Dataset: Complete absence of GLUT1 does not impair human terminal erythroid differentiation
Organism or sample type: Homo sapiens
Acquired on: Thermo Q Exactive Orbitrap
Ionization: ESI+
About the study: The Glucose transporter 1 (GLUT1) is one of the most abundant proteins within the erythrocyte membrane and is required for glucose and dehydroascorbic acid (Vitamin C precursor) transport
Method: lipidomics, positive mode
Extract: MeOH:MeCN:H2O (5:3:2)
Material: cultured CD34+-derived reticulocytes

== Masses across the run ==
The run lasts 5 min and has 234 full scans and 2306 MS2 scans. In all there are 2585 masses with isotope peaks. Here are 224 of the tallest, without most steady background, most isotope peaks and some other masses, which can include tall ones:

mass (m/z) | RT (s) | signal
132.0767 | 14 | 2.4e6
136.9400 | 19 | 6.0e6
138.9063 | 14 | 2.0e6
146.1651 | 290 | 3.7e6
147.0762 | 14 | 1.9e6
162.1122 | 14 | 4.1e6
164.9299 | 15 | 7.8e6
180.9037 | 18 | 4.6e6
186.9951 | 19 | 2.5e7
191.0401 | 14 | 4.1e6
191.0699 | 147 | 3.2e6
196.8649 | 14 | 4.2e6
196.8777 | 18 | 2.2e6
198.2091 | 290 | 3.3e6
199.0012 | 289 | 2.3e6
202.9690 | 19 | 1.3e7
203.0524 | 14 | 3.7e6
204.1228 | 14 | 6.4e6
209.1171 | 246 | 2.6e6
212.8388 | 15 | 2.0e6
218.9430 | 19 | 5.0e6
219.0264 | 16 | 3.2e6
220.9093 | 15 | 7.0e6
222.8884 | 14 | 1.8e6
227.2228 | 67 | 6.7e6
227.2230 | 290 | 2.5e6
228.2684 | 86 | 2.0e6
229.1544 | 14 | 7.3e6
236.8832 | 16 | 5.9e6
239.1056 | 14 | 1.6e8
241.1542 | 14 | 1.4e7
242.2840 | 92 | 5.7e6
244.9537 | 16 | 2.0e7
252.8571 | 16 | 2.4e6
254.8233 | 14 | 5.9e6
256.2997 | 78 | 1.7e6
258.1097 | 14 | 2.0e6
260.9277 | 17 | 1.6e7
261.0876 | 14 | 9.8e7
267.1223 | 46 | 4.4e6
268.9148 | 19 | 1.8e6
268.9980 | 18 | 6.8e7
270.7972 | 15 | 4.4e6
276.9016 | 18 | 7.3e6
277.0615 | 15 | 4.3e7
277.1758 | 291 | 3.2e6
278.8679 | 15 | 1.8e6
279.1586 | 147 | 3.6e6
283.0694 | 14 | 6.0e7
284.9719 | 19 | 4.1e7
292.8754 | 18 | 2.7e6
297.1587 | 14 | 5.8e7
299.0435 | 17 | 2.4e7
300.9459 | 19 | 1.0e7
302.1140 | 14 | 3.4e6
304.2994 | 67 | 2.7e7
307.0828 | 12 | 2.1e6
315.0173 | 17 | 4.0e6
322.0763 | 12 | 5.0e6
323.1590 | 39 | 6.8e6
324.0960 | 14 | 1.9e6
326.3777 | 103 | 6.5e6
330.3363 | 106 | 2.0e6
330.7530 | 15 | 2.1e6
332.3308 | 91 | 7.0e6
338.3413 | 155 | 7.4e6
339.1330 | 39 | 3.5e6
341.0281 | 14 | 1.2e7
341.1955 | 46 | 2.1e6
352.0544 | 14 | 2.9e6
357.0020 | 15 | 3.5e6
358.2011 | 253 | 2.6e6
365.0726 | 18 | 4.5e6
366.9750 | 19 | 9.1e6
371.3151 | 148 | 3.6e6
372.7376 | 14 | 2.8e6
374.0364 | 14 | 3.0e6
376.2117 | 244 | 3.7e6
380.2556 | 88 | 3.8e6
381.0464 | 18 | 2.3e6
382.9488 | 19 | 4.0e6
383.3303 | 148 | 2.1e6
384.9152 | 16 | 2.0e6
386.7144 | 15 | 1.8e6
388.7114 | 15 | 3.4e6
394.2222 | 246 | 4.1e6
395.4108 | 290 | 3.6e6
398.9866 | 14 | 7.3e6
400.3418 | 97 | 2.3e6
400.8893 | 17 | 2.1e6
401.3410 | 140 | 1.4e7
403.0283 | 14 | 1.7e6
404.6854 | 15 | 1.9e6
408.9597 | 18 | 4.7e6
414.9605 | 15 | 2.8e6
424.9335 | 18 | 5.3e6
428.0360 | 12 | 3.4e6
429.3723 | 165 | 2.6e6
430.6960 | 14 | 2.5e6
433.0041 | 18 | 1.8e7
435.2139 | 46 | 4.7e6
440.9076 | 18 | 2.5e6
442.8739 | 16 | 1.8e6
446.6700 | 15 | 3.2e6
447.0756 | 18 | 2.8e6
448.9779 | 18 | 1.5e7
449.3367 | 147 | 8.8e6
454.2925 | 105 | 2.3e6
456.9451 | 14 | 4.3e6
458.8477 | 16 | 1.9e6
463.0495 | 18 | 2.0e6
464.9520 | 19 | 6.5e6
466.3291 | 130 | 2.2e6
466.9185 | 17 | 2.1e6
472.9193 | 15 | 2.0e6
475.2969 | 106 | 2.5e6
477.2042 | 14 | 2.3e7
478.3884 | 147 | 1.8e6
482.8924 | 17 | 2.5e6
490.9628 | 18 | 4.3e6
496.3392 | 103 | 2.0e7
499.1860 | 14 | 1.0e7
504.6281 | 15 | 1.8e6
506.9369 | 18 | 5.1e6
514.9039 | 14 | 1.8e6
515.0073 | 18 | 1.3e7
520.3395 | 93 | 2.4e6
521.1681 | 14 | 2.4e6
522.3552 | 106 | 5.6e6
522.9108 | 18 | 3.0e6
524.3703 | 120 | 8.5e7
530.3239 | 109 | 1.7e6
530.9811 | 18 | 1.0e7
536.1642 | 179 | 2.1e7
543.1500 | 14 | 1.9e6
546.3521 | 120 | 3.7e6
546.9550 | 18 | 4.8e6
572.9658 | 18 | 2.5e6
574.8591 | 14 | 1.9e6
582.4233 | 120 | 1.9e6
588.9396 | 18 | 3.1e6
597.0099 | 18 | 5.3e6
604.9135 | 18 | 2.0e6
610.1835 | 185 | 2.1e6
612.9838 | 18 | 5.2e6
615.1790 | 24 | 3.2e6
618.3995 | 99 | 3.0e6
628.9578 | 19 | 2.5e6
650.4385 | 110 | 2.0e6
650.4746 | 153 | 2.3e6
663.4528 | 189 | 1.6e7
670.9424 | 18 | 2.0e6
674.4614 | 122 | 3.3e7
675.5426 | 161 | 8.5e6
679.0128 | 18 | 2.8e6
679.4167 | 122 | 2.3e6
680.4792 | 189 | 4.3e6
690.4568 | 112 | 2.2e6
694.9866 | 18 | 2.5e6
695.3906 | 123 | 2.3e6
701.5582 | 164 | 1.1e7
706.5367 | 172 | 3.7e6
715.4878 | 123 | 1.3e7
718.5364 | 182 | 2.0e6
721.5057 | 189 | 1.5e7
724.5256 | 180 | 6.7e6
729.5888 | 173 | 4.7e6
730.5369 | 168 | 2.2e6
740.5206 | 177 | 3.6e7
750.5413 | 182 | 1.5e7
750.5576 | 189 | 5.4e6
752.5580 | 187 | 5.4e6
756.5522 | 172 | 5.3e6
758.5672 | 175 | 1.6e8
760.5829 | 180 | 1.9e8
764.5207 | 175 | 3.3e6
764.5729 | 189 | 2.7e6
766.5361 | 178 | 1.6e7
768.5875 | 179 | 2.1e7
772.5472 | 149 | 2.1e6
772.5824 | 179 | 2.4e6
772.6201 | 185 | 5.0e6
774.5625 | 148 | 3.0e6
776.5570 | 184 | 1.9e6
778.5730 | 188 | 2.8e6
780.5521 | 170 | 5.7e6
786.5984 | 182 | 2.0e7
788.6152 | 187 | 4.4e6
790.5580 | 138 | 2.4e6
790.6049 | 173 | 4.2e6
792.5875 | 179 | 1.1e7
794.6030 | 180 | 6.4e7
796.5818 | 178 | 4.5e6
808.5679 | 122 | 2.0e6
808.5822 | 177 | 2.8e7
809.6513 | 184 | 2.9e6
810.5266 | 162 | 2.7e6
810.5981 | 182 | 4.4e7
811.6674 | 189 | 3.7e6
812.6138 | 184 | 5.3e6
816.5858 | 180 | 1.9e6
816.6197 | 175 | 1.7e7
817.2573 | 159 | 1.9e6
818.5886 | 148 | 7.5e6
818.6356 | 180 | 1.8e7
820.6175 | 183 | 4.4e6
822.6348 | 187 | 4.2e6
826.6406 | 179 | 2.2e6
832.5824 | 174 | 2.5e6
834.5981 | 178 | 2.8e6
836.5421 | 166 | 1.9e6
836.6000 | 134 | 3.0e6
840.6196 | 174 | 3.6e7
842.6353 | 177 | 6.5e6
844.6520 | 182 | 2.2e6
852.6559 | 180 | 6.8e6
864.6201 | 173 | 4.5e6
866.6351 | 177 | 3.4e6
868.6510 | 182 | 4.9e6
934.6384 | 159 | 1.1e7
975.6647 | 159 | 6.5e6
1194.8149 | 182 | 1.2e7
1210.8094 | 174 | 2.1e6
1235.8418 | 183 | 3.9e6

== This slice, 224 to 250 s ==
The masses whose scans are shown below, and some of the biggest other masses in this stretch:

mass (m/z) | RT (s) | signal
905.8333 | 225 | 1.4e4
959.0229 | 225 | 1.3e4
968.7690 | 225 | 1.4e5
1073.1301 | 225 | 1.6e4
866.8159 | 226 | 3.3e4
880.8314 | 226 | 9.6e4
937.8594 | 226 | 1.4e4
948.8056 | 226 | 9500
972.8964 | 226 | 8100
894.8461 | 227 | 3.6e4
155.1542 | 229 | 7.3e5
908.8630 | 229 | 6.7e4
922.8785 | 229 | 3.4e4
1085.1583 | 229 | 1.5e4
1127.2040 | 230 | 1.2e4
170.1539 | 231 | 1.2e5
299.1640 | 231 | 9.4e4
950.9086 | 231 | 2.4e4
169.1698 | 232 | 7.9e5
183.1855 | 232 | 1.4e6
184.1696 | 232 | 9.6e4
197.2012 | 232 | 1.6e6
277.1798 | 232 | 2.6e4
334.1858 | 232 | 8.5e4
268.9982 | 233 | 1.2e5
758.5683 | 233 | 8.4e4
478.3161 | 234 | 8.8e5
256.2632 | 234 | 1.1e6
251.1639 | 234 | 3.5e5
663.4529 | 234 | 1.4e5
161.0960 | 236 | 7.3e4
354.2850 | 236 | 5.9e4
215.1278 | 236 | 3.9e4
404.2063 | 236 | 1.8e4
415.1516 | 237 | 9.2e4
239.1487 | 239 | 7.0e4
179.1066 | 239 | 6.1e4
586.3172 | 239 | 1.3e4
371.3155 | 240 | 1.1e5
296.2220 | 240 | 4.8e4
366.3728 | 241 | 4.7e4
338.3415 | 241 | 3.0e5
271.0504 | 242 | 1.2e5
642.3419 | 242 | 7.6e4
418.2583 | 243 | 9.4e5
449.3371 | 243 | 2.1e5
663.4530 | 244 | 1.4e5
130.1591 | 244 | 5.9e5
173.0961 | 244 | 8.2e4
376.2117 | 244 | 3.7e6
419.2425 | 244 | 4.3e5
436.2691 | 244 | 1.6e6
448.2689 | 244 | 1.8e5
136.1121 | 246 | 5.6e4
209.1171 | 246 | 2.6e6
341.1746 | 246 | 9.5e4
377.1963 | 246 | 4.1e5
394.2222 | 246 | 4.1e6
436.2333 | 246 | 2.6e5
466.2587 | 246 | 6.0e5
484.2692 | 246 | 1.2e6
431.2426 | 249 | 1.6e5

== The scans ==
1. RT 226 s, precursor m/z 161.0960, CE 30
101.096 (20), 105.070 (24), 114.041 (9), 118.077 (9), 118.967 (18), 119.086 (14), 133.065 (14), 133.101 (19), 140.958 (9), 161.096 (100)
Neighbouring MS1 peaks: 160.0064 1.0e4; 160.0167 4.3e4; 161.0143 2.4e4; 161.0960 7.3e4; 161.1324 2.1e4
Composition C11H13O+; not identified further. Confidence 1.00.
Peak assignments:
105.070 C8H9+ (C3H4O lost)
118.077 C9H10+•
119.086 C9H11+ (C2H2O lost)
133.065 C9H9O+ (C2H4 lost)
133.101 C10H13+ (CO lost)
161.096 C11H13O+ (precursor)

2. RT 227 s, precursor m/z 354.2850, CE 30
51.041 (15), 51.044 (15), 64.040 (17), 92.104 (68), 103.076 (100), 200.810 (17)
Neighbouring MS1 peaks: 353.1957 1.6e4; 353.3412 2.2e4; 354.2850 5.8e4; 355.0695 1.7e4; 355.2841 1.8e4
Best ion formula, uncertain: C17H40NO6+. Confidence 0.69. Class: Organooxygen compounds. A better scan would help confirm this.
Peak assignments:
103.076 C5H11O2+
Possible structures for C17H36O6 [M+NH4]+ (probability):
CCCCCCOCCOCCOCCOCCOCCOC: 14%
not listed: 86%

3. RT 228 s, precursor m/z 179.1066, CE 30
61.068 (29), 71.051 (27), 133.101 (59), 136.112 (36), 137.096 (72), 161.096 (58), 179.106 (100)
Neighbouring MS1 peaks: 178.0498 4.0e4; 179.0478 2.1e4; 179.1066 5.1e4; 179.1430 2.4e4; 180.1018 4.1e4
Composition C11H15O2+; not identified further. Confidence 0.99.
Peak assignments:
133.101 C10H13+ (CH2O2 lost)
137.096 C9H13O+ (C2H2O lost)
161.096 C11H13O+ (H2O lost)
179.106 C11H15O2+ (precursor)
Possible structures for C11H14O2 [M+H]+ (probability):
5-methyl-11-oxatricyclo[5.3.1.01,5]undec-8-en-10-one, CC12CCCC13OC(C=CC3=O)C2: 20%
CC12CCC(=O)C=C1CCCC2=O: 14%
7a-ethyl-2,3,6,7-tetrahydroindene-1,5-dione, CCC12CCC(=O)C=C1CCC2=O: 7%
not listed: 59%

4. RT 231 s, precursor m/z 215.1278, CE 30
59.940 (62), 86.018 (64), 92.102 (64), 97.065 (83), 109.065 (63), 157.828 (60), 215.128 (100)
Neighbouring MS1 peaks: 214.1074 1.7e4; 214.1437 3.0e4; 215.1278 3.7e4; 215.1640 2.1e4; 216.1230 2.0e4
Best ion formula, uncertain: C11H19O4+. A better scan would help confirm this. Much of the strong signal is not assigned to this ion. The spectrum may be mixed.

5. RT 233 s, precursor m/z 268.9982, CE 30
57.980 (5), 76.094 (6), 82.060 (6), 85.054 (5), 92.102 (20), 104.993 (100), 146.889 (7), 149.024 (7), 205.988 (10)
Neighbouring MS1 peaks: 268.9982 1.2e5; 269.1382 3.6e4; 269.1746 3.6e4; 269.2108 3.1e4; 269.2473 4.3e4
Reads as salt cluster ion (C6H9O6Na4+). A better scan would help confirm this. Confidence 0.95. The spectrum may be mixed.

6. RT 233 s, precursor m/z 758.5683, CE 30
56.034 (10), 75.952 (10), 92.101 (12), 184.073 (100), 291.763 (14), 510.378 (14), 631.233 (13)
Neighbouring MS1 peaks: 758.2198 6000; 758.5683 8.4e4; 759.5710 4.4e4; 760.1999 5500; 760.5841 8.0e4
Fragments are those of a phosphatidylcholine. Mass fits PC 34:2, C42H80NO8P, as [M+H]+.
Peak assignments:
184.073 C5H15NO4P+

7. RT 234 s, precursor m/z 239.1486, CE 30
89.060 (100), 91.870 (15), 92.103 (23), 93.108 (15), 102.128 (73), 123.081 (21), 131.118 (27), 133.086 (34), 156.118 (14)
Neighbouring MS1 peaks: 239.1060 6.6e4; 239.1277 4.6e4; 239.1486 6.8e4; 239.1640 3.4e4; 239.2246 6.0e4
[M+H]+ of C10H22O6, probably pentaethylene glycol, OCCOCCOCCOCCOCCO. The spectrum may be mixed.

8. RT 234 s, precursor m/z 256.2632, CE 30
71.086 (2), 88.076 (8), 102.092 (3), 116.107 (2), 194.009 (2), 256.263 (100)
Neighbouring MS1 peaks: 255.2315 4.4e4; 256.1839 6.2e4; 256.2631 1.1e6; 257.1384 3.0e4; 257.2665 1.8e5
[M+H]+ of C16H33NO; a weak lead is Palmitamide, CCCCCCCCCCCCCCCC(N)=O or something close to it. Confidence 0.52.
Peak assignments:
71.086 C5H11+ (C11H23NO lost)
88.076 C4H10NO+ (C12H24 lost)
102.092 C5H12NO+ (C11H22 lost)
116.107 C6H14NO+ (C10H20 lost)
256.263 C16H34NO+ (precursor)
Possible structures for C16H33NO [M+H]+ (probability):
Palmitamide, CCCCCCCCCCCCCCCC(N)=O: 18%
4-Dodecylmorpholine, CCCCCCCCCCCCN1CCOCC1: 4%
not listed: 78%

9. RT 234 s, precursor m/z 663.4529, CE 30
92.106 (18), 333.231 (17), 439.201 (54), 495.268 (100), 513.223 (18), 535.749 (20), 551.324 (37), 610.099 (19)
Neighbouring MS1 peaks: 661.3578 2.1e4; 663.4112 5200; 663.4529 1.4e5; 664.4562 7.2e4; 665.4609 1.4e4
Composition C42H64O4P+; not identified further. A better scan would help confirm this.

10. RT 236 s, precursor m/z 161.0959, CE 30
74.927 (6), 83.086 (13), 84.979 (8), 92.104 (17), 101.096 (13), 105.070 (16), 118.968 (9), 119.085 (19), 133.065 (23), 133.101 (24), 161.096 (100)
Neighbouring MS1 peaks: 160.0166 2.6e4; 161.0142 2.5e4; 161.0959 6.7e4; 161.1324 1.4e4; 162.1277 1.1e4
Composition C11H13O+; not identified further. Confidence 1.00.
Peak assignments:
105.070 C8H9+ (C3H4O lost)
119.085 C9H11+ (C2H2O lost)
133.065 C9H9O+ (C2H4 lost)
133.101 C10H13+ (CO lost)
161.096 C11H13O+ (precursor)

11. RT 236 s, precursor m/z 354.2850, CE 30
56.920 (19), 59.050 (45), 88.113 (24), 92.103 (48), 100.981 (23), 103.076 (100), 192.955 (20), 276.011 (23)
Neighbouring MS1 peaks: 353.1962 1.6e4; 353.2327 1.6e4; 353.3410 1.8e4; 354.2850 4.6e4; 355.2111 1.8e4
Best ion formula, uncertain: C17H40NO6+. A better scan would help confirm this. Confidence 0.79.
Peak assignments:
59.050 C3H7O+
103.076 C5H11O2+

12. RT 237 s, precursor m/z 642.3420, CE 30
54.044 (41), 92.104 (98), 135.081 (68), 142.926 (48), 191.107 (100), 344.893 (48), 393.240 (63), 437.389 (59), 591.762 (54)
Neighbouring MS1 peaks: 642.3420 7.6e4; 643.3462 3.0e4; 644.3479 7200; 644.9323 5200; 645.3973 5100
Likely formula C39H44O7 ([M+NH4]+, ion C39H48NO7+). Much of the strong signal is not assigned to this ion.

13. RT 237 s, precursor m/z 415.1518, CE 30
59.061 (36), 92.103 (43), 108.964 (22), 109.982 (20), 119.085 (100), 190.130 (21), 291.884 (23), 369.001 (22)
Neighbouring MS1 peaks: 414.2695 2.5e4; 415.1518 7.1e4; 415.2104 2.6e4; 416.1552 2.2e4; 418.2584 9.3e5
Composition C21H28KO6+; not identified further. This ion alone may not settle the call. Much of the strong signal is not assigned to this ion.

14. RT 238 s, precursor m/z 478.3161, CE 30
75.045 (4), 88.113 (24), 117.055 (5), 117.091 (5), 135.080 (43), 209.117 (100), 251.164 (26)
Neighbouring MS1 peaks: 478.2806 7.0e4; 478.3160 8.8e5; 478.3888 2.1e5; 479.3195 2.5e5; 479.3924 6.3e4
Best ion formula, uncertain: C27H44NO6+. Confidence 0.81. Class: Benzene and substituted derivatives.
Peak assignments:
75.045 C3H7O2+
117.055 C5H9O3+
117.091 C6H13O2+
135.080 C9H11O+
209.117 C12H17O3+
251.164 C15H23O3+

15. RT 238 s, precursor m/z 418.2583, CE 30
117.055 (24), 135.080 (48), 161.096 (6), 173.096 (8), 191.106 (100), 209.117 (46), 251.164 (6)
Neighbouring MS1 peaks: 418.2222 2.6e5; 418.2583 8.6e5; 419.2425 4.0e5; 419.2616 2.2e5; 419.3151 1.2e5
Composition C24H36NO5+; not identified further. Confidence 1.00. Class: Benzene and substituted derivatives.
Peak assignments:
117.055 C5H9O3+
135.080 C9H11O+
161.096 C11H13O+
191.106 C12H15O2+
209.117 C12H17O3+
251.164 C15H23O3+ (C9H13NO2 lost)

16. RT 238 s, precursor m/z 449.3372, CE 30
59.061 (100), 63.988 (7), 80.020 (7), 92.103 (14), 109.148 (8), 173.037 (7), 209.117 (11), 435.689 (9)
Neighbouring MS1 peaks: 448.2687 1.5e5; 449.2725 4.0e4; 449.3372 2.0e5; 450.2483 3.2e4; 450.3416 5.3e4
Best ion formula, uncertain: C26H45N2O4+. Confidence 0.51.
Peak assignments:
59.061 C2H7N2+
209.117 C12H17O3+

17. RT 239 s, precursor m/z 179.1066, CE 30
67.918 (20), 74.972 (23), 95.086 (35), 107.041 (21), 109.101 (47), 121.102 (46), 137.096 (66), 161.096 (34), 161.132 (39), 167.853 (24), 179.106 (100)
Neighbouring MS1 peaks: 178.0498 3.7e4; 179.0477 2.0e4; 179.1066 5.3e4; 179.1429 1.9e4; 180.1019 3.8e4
Composition C11H15O2+; not identified further. Confidence 0.98.
Peak assignments:
95.086 C7H11+ (C4H4O2 lost)
109.101 C8H13+ (C3H2O2 lost)
121.102 C9H13+ (C2H2O2 lost)
137.096 C9H13O+ (C2H2O lost)
161.096 C11H13O+ (H2O lost)
179.106 C11H15O2+ (precursor)
Possible structures for C11H14O2 [M+H]+ (probability):
CC12CCC(=O)C=C1CCCC2=O: 42%
6,6-dimethyl-3,3a,5,7-tetrahydroindene-2,4-dione, CC1(C)CC(=O)C2CC(=O)C=C2C1: 7%
7-methyladamantane-2,4-dione, CC12CC3CC(C1)C(=O)C(C2)C3=O: 6%
not listed: 45%

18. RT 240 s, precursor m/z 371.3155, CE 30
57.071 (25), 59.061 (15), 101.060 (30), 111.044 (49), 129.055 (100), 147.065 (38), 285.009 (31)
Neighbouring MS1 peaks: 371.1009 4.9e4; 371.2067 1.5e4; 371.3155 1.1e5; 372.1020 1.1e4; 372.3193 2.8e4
Formula C22H42O4, ion [M+H]+. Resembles Di(2-ethylhexyl) adipate (CCCCC(CC)COC(=O)CCCCC(=O)OCC(CC)CCCC) but not peak for peak; possibly an isomer. (Lipids and lipid-like molecules / Fatty Acyls).
Peak assignments:
57.071 C4H9+
101.060 C5H9O2+
111.044 C6H7O2+
129.055 C6H9O3+
147.065 C6H11O4+

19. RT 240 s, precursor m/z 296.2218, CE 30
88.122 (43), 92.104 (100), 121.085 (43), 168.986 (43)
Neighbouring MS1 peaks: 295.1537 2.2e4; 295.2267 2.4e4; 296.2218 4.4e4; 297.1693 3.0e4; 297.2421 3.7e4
Best ion formula, uncertain: C17H30NO3+. Much of the strong signal is not assigned to this ion.

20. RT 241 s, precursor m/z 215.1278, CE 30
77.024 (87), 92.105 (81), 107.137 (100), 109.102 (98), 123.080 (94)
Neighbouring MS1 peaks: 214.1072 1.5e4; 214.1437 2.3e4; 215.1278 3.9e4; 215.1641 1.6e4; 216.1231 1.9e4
Best ion formula, uncertain: C11H19O4+. A better scan would help confirm this. Confidence 0.82. The spectrum may be mixed.
Peak assignments:
77.024 C2H5O3+ (C9H14O lost)
109.102 C8H13+ (C3H6O4 lost)
123.080 C8H11O+ (C3H8O3 lost)
Possible structures for C11H18O4 [M+H]+ (probability):
dimethyl 2-cyclohexylpropanedioate, COC(=O)C(C(=O)OC)C1CCCCC1: 20%
ethyl 5-oxo-2-propan-2-yloxane-2-carboxylate, CCOC(=O)C1(C(C)C)CCC(=O)CO1: 4%
not listed: 76%

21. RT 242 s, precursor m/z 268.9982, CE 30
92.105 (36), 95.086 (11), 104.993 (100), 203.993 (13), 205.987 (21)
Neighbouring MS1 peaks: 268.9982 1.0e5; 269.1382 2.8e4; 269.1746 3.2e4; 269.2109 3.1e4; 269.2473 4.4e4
Reads as salt cluster ion (C6H9O6Na4+). A better scan would help confirm this. Confidence 0.95. The spectrum may be mixed.

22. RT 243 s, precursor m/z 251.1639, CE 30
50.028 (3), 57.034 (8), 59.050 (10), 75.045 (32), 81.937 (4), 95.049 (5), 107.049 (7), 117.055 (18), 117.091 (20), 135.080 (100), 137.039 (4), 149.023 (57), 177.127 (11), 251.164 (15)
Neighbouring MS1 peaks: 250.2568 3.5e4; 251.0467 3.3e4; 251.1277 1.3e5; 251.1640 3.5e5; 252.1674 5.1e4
Composition C15H23O3+; not identified further. Possibly formed in the source. Confidence 0.99.
Peak assignments:
57.034 C3H5O+ (C12H18O2 lost)
59.050 C3H7O+ (C12H16O2 lost)
75.045 C3H7O2+ (C12H16O lost)
95.049 C6H7O+ (C9H16O2 lost)
107.049 C7H7O+ (C8H16O2 lost)
117.055 C5H9O3+ (C10H14 lost)
117.091 C6H13O2+ (C9H10O lost)
135.080 C9H11O+ (C6H12O2 lost)
177.127 C12H17O+ (C3H6O2 lost)
251.164 C15H23O3+ (precursor)

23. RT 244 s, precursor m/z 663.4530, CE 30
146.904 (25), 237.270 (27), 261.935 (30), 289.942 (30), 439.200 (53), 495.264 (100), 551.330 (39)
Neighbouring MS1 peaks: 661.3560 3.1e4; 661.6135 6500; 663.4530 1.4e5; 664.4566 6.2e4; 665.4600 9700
Composition C42H64O4P+; not identified further. A better scan would help confirm this.

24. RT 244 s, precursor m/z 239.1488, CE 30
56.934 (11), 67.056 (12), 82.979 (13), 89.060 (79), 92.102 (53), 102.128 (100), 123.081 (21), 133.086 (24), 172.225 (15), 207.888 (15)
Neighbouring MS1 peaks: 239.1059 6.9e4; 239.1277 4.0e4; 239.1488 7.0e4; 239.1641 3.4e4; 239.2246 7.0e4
Likely formula C10H22O6 ([M+H]+, ion C10H23O6+). The spectrum may be mixed.

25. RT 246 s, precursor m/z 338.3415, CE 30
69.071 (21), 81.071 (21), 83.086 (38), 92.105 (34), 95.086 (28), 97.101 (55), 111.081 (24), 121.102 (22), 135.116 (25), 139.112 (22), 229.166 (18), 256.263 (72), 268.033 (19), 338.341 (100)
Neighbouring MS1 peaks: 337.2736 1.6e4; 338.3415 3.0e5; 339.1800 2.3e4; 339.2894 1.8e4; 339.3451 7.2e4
Composition C22H44NO+; not identified further. Confidence 0.94.
Peak assignments:
69.071 C5H9+
81.071 C6H9+
83.086 C6H11+
95.086 C7H11+
97.101 C7H13+
111.081 C7H11O+
121.102 C9H13+
139.112 C9H15O+ (C13H29N lost)
338.341 C22H44NO+ (precursor)

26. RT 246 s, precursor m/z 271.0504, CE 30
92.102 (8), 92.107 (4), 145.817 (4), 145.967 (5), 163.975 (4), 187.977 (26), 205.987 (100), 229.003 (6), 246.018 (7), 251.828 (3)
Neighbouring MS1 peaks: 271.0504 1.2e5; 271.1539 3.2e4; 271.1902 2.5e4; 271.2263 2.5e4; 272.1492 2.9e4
Likely inorganic or metal-containing ion. Confidence 0.80.

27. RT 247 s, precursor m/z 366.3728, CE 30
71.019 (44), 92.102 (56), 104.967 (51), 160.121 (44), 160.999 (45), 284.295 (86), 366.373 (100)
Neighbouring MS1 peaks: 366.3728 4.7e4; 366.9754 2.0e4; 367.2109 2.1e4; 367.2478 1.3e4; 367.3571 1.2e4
Best ion formula, uncertain: C24H48NO+. Much of the strong signal is not assigned to this ion.

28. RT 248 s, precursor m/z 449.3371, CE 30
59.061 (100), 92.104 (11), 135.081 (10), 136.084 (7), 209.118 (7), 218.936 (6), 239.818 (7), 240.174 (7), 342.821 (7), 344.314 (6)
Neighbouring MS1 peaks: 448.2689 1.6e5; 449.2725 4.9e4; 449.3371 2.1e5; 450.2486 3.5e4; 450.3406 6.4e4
Tentative formulas, best first: C26H45N2O4+, score 0.68. Top candidate: [M+H]+ of C26H44N2O4. Under C26H45N2O4+: fragments: 209.118 C12H17O3+, 135.081 C9H11O+, 59.061 C2H7N2+.

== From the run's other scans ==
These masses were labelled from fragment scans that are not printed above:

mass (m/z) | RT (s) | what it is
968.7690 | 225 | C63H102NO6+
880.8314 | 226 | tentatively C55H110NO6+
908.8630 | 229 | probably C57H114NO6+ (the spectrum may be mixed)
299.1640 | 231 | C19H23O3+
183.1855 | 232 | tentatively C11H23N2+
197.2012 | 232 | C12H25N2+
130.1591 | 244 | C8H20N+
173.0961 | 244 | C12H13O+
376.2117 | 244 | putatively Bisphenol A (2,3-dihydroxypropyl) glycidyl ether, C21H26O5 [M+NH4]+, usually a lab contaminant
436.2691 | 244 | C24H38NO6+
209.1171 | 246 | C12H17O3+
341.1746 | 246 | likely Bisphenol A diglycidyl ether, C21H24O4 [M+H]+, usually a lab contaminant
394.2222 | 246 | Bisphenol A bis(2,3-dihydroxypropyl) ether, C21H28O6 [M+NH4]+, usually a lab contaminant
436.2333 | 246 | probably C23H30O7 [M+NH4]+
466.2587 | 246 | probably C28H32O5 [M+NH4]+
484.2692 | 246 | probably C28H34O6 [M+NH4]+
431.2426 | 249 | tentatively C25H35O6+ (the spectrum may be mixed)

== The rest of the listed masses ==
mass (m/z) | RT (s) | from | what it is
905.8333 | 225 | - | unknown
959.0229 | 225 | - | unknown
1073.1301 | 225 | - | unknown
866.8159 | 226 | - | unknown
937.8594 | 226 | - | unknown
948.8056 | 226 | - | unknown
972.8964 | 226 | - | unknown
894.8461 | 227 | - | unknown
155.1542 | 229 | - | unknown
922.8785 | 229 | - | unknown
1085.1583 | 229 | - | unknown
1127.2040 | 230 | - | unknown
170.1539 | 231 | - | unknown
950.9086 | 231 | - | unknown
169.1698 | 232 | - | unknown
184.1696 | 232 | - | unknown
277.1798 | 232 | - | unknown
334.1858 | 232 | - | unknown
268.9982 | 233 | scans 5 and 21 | probably a salt cluster ion
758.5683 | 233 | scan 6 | PC 34:2, C42H80NO8P [M+H]+
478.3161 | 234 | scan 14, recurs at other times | tentatively C27H44NO6+ (perhaps background, or a peak's tail)
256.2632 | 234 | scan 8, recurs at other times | tentatively Palmitamide or an isomer, C16H33NO [M+H]+, usually a lab contaminant (perhaps background, or a peak's tail)
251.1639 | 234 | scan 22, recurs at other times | C15H23O3+ (perhaps background, or a peak's tail)
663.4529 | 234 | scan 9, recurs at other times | probably C42H64O4P+ (perhaps background, or a peak's tail)
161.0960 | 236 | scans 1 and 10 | C11H13O+
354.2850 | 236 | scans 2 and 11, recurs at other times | tentatively C17H40NO6+ (perhaps background, or a peak's tail)
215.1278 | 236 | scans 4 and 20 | tentatively C11H19O4+ (the spectrum may be mixed)
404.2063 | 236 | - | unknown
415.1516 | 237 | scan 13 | probably C21H28KO6+ (the spectrum may be mixed)
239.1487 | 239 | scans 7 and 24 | likely pentaethylene glycol, C10H22O6 [M+H]+ (the spectrum may be mixed), usually a lab contaminant
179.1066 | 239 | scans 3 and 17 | C11H15O2+
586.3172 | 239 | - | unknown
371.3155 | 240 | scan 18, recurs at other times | tentatively Di(2-ethylhexyl) adipate or an isomer, C22H42O4 [M+H]+, usually a lab contaminant (perhaps background, or a peak's tail)
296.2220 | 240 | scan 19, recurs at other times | tentatively C17H30NO3+ (the spectrum may be mixed) (perhaps background, or a peak's tail)
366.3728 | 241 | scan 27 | tentatively C24H48NO+ (the spectrum may be mixed)
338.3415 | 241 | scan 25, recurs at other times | C22H44NO+ (perhaps background, or a peak's tail)
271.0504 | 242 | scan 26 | probably an inorganic or metal-containing ion
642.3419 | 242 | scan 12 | probably C39H44O7 [M+NH4]+ (the spectrum may be mixed)
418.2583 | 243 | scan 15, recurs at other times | C24H36NO5+ (perhaps background, or a peak's tail)
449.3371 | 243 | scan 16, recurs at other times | tentatively C26H45N2O4+ (perhaps background, or a peak's tail)
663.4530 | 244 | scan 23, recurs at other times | probably C42H64O4P+ (perhaps background, or a peak's tail)
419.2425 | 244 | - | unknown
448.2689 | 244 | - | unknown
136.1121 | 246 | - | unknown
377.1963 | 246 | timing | probably [M+H]+ of the molecule that gives 394.2222 (Bisphenol A bis(2,3-dihydroxypropyl) ether), usually a lab contaminant

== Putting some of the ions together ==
- At 246 s, 2 masses probably come from one molecule, Bisphenol A bis(2,3-dihydroxypropyl) ether (C21H28O6), usually a lab contaminant: 394.2222 [M+NH4]+ and 377.1963 [M+H]+.